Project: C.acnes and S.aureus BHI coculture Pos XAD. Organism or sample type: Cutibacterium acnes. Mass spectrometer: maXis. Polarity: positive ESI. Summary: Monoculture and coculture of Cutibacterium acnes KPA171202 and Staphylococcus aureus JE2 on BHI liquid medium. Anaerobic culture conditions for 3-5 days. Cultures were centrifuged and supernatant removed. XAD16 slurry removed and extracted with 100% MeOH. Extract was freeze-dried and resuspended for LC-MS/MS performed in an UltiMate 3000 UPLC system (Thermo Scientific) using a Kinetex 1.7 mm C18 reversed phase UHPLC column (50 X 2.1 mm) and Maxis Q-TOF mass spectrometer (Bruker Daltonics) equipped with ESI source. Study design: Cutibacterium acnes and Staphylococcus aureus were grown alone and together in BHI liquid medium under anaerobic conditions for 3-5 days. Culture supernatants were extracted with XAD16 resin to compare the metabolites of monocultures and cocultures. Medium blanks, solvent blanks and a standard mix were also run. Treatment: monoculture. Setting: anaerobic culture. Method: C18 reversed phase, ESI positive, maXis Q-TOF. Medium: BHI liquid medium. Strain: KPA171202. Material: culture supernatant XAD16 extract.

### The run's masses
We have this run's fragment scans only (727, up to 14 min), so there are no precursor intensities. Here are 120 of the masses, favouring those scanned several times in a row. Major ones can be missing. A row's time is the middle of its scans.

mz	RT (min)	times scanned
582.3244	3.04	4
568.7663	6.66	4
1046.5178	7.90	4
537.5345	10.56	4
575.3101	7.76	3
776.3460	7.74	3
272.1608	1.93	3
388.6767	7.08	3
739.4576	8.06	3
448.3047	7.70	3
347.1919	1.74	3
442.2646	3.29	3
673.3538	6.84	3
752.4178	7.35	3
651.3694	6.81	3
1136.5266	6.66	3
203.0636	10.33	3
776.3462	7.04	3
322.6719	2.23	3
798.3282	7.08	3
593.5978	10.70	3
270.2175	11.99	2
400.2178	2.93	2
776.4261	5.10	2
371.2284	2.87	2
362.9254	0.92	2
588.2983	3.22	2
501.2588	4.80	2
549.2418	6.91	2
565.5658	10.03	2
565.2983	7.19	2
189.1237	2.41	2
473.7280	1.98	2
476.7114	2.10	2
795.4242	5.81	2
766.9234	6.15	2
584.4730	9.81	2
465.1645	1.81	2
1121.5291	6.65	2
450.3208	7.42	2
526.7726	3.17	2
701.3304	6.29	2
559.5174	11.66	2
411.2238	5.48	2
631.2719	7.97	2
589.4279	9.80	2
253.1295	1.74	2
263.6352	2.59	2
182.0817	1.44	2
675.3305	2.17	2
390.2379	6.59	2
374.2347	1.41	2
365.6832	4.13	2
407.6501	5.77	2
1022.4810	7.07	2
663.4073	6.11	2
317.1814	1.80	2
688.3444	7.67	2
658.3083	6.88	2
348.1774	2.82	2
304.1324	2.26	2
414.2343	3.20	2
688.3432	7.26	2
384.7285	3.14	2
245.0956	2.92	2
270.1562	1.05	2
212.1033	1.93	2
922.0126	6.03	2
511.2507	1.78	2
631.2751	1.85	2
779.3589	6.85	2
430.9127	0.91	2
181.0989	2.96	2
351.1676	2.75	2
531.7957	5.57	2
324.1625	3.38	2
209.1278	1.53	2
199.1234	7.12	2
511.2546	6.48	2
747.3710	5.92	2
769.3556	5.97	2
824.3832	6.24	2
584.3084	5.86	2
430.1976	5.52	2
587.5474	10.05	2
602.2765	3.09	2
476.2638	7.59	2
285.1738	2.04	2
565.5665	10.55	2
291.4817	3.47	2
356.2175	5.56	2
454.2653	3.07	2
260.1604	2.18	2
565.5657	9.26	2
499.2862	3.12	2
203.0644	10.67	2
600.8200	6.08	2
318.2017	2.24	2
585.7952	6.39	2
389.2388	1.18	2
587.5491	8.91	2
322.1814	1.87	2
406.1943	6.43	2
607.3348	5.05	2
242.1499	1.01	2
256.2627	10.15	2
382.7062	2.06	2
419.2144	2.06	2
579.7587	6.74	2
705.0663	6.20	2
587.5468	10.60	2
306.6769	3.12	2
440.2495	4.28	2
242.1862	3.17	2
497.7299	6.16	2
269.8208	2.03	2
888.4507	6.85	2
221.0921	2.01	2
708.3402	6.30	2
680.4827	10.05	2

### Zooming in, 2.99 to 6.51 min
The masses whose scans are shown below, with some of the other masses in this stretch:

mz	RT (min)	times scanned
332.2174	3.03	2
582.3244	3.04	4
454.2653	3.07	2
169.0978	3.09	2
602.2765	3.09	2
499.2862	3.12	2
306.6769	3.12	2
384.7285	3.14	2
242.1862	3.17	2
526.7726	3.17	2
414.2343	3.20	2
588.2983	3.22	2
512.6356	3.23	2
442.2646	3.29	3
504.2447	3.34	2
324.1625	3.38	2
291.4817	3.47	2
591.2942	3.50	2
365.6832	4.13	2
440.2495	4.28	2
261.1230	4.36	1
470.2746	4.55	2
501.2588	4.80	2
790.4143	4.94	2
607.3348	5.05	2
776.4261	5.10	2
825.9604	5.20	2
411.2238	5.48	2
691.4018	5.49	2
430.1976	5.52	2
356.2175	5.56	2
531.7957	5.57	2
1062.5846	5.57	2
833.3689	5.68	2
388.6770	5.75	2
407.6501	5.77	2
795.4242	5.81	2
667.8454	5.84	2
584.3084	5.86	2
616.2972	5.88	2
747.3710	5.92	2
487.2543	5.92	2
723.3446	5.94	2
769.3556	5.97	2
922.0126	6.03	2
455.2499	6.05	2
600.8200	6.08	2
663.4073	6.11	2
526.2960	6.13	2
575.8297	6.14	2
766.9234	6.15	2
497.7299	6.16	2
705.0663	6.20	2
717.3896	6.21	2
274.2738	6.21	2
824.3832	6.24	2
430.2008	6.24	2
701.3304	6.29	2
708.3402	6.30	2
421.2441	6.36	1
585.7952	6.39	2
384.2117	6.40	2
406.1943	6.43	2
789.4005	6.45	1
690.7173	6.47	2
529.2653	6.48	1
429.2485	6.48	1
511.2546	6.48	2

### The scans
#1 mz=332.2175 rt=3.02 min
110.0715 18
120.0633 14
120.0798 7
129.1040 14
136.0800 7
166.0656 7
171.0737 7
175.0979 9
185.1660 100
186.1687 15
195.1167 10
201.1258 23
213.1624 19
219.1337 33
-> Best ion formula, uncertain: C15H30N3O5+.
Possible structures for C15H29N3O5 [M+H]+ (probability):
9% Leu-Val-Thr, CC(C)CC(N)C(=O)NC(C(=O)NC(C(=O)O)C(C)O)C(C)C
4% Ile-Val-Thr, CCC(C)C(N)C(=O)NC(C(=O)NC(C(=O)O)C(C)O)C(C)C
3% Val-Leu-Thr, CC(C)CC(NC(=O)C(N)C(C)C)C(=O)NC(C(=O)O)C(C)O
84% something else
Fragment ions:
213.1624 C11H21N2O2+ (loss of C4H9NO3)
201.1258 C9H17N2O3+ (loss of C6H13NO2)
185.1660 C10H21N2O+ (loss of C5H9NO4)
175.0979 C8H15O4+ (loss of C7H15N3O)
166.0656 C12H8N+
129.1040 C6H13N2O+
110.0715 C5H8N3+

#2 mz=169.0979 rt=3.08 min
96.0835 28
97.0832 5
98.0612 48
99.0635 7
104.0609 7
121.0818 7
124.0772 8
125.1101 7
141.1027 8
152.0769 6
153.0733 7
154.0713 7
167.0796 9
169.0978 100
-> The ion is C8H13N2O2+. This scan alone may not settle the call.

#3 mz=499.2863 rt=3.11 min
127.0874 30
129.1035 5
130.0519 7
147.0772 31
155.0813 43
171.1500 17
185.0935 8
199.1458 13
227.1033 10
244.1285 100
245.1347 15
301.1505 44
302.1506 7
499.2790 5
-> Ion C22H39N6O7+, likely [M+H]+ of C22H38N6O7; structure open. Likely class: Polypeptides.
Possible structures for C22H38N6O7 [M+H]+ (probability):
17% CC(C)C(N)C(=O)NC(C(=O)NCC(=O)N1CCCC1C(=O)NC(CCC(N)=O)C(=O)O)C(C)C (in silico)
83% something else
Fragment ions:
301.1505 C12H21N4O5+ (loss of C10H18N2O2)
244.1285 C8H16N6O3+•
227.1033 C10H15N2O4+
199.1458 C10H19N2O2+
185.0935 C8H13N2O3+
171.1500 C9H19N2O+
155.0813 C5H9N5O+•
147.0772 C5H11N2O3+
129.1035 C6H13N2O+
127.0874 C6H11N2O+

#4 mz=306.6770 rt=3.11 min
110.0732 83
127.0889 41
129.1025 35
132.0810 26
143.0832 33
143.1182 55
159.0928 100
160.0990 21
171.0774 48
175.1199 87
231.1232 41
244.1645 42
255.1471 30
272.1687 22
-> Unassigned.

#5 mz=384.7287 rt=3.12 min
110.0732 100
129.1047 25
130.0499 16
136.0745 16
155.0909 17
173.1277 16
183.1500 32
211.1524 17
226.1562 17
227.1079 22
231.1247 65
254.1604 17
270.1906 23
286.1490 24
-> Small ions: 130.0499 C5H8NO3+.

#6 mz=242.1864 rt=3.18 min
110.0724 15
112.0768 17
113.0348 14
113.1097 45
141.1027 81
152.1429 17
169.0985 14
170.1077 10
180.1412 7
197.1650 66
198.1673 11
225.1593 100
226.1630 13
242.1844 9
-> Small ions: 113.0348 C4H5N2O2+, 112.0768 C6H10NO+.

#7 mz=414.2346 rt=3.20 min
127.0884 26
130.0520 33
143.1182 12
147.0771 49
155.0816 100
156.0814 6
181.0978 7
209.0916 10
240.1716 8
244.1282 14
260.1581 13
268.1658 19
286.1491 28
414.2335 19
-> Tentatively CC(C)CC(NC(=O)CNC(=O)C1CCCN1)C(=O)NC(CCC(N)=O)C(=O)O or a related isomer (C18H31N5O6, [M+H]+). Likely class: Polypeptides.
Possible structures for C18H31N5O6 [M+H]+ (probability):
19% CC(C)CC(NC(=O)CNC(=O)C1CCCN1)C(=O)NC(CCC(N)=O)C(=O)O
5% CCC(C)C(NC(=O)CNC(=O)C1CCCN1)C(=O)NC(CCC(N)=O)C(=O)O (in silico)
76% something else
Fragment ions:
414.2335 precursor
268.1658 C13H22N3O3+ (loss of C5H10N2O3)
244.1282 C5H18N5O6+ (loss of C13H14)
240.1716 C12H22N3O2+ (loss of C6H10N2O4)
181.0978 C9H13N2O2+
156.0814 C11H10N+
155.0816 C7H11N2O2+
147.0771 C5H11N2O3+
143.1182 C7H15N2O+
127.0884 C6H11N2O+

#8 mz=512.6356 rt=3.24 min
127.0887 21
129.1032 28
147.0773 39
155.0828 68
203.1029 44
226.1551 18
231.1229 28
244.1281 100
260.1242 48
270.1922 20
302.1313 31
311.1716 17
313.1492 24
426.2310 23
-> Small ions: 147.0773 C5H11N2O3+.

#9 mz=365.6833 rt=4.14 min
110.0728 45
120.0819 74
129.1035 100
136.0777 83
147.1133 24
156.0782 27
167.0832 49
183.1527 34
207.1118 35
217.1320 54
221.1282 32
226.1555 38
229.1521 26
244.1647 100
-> Small ions: 147.1133 C6H15N2O2+, 129.1035 C6H13N2O+, 120.0819 C8H10N+.

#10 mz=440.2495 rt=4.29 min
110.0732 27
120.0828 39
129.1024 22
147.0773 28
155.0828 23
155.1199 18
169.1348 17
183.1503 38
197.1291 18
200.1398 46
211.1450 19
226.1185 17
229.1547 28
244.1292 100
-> Best ion formula, uncertain: C20H34N5O6+.
Fragment ions:
244.1292 C10H18N3O4+ (loss of C10H16N2O2)
226.1185 C10H16N3O3+
211.1450 C11H19N2O2+
200.1398 C9H18N3O2+
197.1291 C10H17N2O2+
183.1503 C10H19N2O+
169.1348 C9H17N2O+
155.0828 C7H11N2O2+
147.0773 C5H11N2O3+
129.1024 C6H13N2O+

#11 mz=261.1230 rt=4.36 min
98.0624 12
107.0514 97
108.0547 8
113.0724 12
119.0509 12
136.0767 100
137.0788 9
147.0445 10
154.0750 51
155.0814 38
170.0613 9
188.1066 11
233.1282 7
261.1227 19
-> The ion is C14H17N2O3+. Likely class: Carboxylic acids and derivatives. Possibly formed in the source.
Fragment ions:
261.1227 precursor
170.0613 C11H8NO+ (loss of C3H9NO2)
154.0750 C7H10N2O2+•
147.0445 C9H7O2+ (loss of C5H10N2O)
136.0767 C8H10NO+ (loss of C6H7NO2)
119.0509 C8H7O+ (loss of C6H10N2O2)
113.0724 C5H9N2O+ (loss of C9H8O2)

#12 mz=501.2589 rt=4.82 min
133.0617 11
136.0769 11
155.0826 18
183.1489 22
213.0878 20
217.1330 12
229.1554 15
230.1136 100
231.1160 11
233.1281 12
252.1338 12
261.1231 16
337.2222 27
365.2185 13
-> Small ions: 136.0769 C8H10NO+.

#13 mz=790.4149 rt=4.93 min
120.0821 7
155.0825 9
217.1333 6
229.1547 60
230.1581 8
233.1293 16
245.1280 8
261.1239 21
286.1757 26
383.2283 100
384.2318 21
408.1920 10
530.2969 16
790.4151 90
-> [M+H]+ of C41H55N7O9; probably CCC(C)C(NC(=O)C1CCCN1C(=O)CNC(=O)C1CCCN1C(=O)C(Cc1ccccc1)NC(=O)C1CCCN1C(=O)C(N)Cc1ccc(O)cc1)C(=O)O or a near isomer.
Fragment ions:
790.4151 precursor
530.2969 C22H40N7O8+
286.1757 C8H24N5O6+
261.1239 C14H17N2O3+
233.1293 C13H17N2O2+
155.0825 C7H11N2O2+
120.0821 C8H10N+

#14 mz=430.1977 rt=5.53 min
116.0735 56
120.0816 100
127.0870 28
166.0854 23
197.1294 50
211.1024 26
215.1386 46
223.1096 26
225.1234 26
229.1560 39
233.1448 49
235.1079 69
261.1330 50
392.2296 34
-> Small ions: 120.0816 C8H10N+.

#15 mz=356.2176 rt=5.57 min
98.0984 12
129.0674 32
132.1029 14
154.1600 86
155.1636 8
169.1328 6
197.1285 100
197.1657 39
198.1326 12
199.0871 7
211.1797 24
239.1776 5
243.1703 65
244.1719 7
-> Best ion formula, uncertain: C17H30N3O5+.
Fragment ions:
243.1703 C12H23N2O3+ (loss of C5H7NO2)
239.1776 C13H23N2O2+ (loss of C4H7NO3)
197.1657 C11H21N2O+ (loss of C6H9NO4)
197.1285 C10H17N2O2+ (loss of C7H13NO3)
154.1600 C10H20N+
132.1029 C6H14NO2+
129.0674 C5H9N2O2+

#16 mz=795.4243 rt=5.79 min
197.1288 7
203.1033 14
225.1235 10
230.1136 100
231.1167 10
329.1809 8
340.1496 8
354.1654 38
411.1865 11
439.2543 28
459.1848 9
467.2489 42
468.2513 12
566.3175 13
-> Ion C36H59N8O12+, likely [M+H]+ of C36H58N8O12; structure open.
Possible structures for C36H58N8O12 [M+H]+ (probability):
8% CCC(C)C(NC(=O)C(CCC(=O)O)NC(=O)C(CC(C)C)NC(=O)C1CCC(=O)N1)C(=O)NC(C(=O)N1CCCC1C(=O)NC(CC(N)=O)C(=O)O)C(C)C (in silico)
3% CCC(C)C(NC(=O)C1CCC(=O)N1)C(=O)NC(CCC(=O)O)C(=O)NC(C(=O)NC(C(=O)N1CCCC1C(=O)NC(CC(N)=O)C(=O)O)C(C)C)C(C)CC (in silico)
89% something else
Fragment ions:
203.1033 C8H15N2O4+
197.1288 C10H17N2O2+

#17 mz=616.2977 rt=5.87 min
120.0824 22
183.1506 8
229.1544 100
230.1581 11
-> Ion C30H42N5O9+, likely [M+H]+ of C30H41N5O9; structure open.
Possible structures for C30H41N5O9 [M+H]+ (probability):
7% CCC(C)C(NC(=O)C1CCCN1C(=O)C(Cc1ccccc1)NC(=O)C(CCC(=O)O)NC(=O)C1CCC(=O)N1)C(=O)O (in silico)
4% CC(C)CC(NC(=O)C1CCCN1C(=O)C(Cc1ccccc1)NC(=O)C(CCC(=O)O)NC(=O)C1CCC(=O)N1)C(=O)O (in silico)
89% something else
Fragment ions:
183.1506 C10H19N2O+
120.0824 C8H10N+

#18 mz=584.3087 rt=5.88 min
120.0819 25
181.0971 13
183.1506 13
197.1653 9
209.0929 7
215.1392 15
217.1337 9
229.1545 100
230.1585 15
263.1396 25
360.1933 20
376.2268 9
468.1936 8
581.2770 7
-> Best ion formula, uncertain: C30H42N5O7+.
Fragment ions:
468.1936 C23H26N5O6+ (loss of C7H16O)
360.1933 C19H26N3O4+
263.1396 C14H19N2O3+
209.0929 C10H13N2O3+
197.1653 C11H21N2O+
183.1506 C10H19N2O+
120.0819 C8H10N+

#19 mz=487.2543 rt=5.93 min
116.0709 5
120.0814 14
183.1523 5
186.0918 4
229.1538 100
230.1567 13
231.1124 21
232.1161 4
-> Ion C25H35N4O6+, likely [M+H]+ of C25H34N4O6; structure open.

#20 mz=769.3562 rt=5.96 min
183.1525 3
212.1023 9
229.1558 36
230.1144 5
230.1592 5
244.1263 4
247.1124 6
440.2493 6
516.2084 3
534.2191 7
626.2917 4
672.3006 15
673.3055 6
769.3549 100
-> Best ion formula, uncertain: C39H50N6NaO9+. Another ion of the same compound would help confirm this.
Fragment ions:
769.3549 precursor
672.3006 C34H43N5NaO8+ (loss of C5H7NO)
626.2917 C36H40N3O7+ (loss of C3H10N3NaO2)
534.2191 C22H33N5NaO9+
516.2084 C22H31N5NaO8+
244.1263 C5H18N5O6+
230.1144 C9H16N3O4+
229.1558 C11H21N2O3+
212.1023 C7H15N3NaO3+

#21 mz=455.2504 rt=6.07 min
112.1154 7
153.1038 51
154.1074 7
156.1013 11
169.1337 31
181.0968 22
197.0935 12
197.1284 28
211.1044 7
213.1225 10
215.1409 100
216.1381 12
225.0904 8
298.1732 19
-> Best ion formula, uncertain: C21H35N4O7+.
Fragment ions:
215.1409 C10H19N2O3+
211.1044 C5H15N4O5+
197.1284 C10H17N2O2+
197.0935 C9H13N2O3+
169.1337 C9H17N2O+
153.1038 C8H13N2O+

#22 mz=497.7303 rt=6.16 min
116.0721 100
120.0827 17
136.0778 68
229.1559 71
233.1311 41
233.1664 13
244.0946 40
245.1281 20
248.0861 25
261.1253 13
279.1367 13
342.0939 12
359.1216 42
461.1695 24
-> Small ions: 116.0721 C5H10NO2+.

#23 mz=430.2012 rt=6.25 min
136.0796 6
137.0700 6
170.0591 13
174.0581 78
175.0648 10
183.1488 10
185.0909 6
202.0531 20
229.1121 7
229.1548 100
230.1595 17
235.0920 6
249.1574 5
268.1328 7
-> Best ion formula, uncertain: C19H32N3O6S+. Likely class: Carboxylic acids and derivatives.
Fragment ions:
268.1328 C9H22N3O4S+ (loss of C10H10O2)
235.0920 C12H15N2OS+ (loss of C7H17NO5)
229.1548 C11H21N2O3+
170.0591 C8H10O4+•
136.0796 C5H14NOS+

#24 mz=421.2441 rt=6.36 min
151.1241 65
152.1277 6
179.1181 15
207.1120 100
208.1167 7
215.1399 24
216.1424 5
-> Ion C21H33N4O5+, likely [M+H]+ of C21H32N4O5; structure open. Likely class: Carboxylic acids and derivatives.
Fragment ions:
215.1399 C10H19N2O3+
179.1181 C10H15N2O+
151.1241 C9H15N2+

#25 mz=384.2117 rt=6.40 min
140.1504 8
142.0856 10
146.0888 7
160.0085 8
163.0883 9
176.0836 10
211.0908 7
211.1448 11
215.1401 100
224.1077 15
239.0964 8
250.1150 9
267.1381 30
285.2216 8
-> Ion C18H30N3O6+, likely [M+H]+ of C18H29N3O6; structure open. This scan alone may not settle the call.
Fragment ions:
267.1381 C16H17N3O+•
224.1077 C15H14NO+
215.1401 C10H19N2O3+ (loss of C8H11NO3)
211.1448 C11H19N2O2+ (loss of C7H11NO4)
176.0836 C9H10N3O+
163.0883 C9H11N2O+

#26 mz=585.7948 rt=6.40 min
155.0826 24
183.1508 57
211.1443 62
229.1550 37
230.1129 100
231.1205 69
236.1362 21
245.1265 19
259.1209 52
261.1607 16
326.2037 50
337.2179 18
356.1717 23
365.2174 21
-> Not annotated.

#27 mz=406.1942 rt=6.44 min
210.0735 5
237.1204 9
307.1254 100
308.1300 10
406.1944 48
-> Comes out with scan 25, and the two masses fit one molecule, C18H29N3O6, as [M+H]+ there and [M+Na]+ here. The ion is then C18H29N3NaO6+.

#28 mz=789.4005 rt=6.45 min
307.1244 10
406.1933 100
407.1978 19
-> Elutes with scan 25, and the two masses fit one molecule, C18H29N3O6, as [M+H]+ there and [2M+Na]+ here. So this ion is probably C36H58N6NaO12+.

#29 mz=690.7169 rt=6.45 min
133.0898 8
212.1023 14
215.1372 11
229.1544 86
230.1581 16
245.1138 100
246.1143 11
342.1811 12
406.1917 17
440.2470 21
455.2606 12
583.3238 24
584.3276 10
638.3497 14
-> Not annotated.

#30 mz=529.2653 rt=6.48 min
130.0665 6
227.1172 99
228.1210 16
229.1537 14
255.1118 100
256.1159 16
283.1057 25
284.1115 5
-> Best ion formula, uncertain: C27H37N4O7+. Another ion of the same compound would help confirm this.
Fragment ions:
283.1057 C11H15N4O5+
227.1172 C11H17NO4+•
130.0665 C9H8N+

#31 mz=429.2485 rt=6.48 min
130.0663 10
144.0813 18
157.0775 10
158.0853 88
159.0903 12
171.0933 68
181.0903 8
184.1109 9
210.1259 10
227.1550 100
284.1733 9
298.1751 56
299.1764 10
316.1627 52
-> Ion C23H33N4O4+, likely [M+H]+ of C23H32N4O4; structure open.
Fragment ions:
227.1550 C15H19N2+
210.1259 C10H16N3O2+
171.0933 C11H11N2+
158.0853 C10H10N2+•
157.0775 C10H9N2+
144.0813 C10H10N+
130.0663 C9H8N+

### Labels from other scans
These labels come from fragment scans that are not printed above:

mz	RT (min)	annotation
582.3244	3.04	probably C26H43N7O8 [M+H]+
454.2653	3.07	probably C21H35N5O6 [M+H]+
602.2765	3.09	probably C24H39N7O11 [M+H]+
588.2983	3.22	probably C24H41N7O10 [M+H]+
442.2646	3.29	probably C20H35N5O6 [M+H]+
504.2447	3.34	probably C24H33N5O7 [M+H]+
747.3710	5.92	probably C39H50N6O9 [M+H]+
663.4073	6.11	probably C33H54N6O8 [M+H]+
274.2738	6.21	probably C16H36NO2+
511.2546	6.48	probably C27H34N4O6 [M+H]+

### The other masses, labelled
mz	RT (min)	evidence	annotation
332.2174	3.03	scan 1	tentatively C15H30N3O5+
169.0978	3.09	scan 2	probably C8H13N2O2+
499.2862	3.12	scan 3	probably C22H38N6O7 [M+H]+
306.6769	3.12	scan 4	unknown
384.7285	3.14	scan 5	unknown
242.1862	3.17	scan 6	unknown
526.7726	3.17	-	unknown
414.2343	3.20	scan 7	tentatively CC(C)CC(NC(=O)CNC(=O)C1CCCN1)C(=O)NC(CCC(N)=O)C(=O)O or an isomer, C18H31N5O6 [M+H]+
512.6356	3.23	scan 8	unknown
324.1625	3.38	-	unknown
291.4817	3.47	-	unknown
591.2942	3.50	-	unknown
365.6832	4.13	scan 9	unknown
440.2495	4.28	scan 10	tentatively C20H34N5O6+
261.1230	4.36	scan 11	C14H17N2O3+
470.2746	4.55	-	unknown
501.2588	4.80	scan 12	unknown
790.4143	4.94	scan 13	likely CCC(C)C(NC(=O)C1CCCN1C(=O)CNC(=O)C1CCCN1C(=O)C(Cc1ccccc1)NC(=O)C1CCCN1C(=O)C(N)Cc1ccc(O)cc1)C(=O)O or an isomer, C41H55N7O9 [M+H]+
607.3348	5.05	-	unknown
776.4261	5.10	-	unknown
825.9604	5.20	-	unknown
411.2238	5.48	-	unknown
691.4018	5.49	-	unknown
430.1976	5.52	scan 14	unknown
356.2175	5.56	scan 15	tentatively C17H30N3O5+
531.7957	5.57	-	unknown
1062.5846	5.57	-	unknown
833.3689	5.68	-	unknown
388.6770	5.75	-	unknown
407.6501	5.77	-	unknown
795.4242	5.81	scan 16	probably C36H58N8O12 [M+H]+
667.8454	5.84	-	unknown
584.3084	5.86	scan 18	tentatively C30H42N5O7+
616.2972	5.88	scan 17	probably C30H41N5O9 [M+H]+
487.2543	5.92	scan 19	probably C25H34N4O6 [M+H]+
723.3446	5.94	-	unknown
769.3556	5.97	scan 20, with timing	probably [M+Na]+ of the molecule that gives 747.3710 (C39H50N6O9)
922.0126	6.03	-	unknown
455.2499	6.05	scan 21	tentatively C21H35N4O7+
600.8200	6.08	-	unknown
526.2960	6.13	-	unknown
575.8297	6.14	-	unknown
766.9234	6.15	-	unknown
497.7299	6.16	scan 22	unknown
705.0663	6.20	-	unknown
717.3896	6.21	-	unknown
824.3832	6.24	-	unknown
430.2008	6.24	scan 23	tentatively C19H32N3O6S+
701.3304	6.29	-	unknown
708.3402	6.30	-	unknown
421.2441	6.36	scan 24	probably C21H32N4O5 [M+H]+
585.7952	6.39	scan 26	unknown
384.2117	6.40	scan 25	probably C18H29N3O6 [M+H]+
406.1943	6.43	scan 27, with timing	probably [M+Na]+ of the molecule that gives 384.2117 (C18H29N3O6)
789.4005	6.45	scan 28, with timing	probably [2M+Na]+ of the molecule that gives 384.2117 (C18H29N3O6)
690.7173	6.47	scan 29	unknown
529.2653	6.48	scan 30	tentatively C27H37N4O7+
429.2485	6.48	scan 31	probably C23H32N4O4 [M+H]+

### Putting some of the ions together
- At 5.92 min, 2 masses probably come from one molecule, C39H50N6O9: 747.3710 [M+H]+ and 769.3556 [M+Na]+.
- At 6.40 min, 3 masses probably come from one molecule, C18H29N3O6: 384.2117 [M+H]+, 406.1943 [M+Na]+ and 789.4005 [2M+Na]+.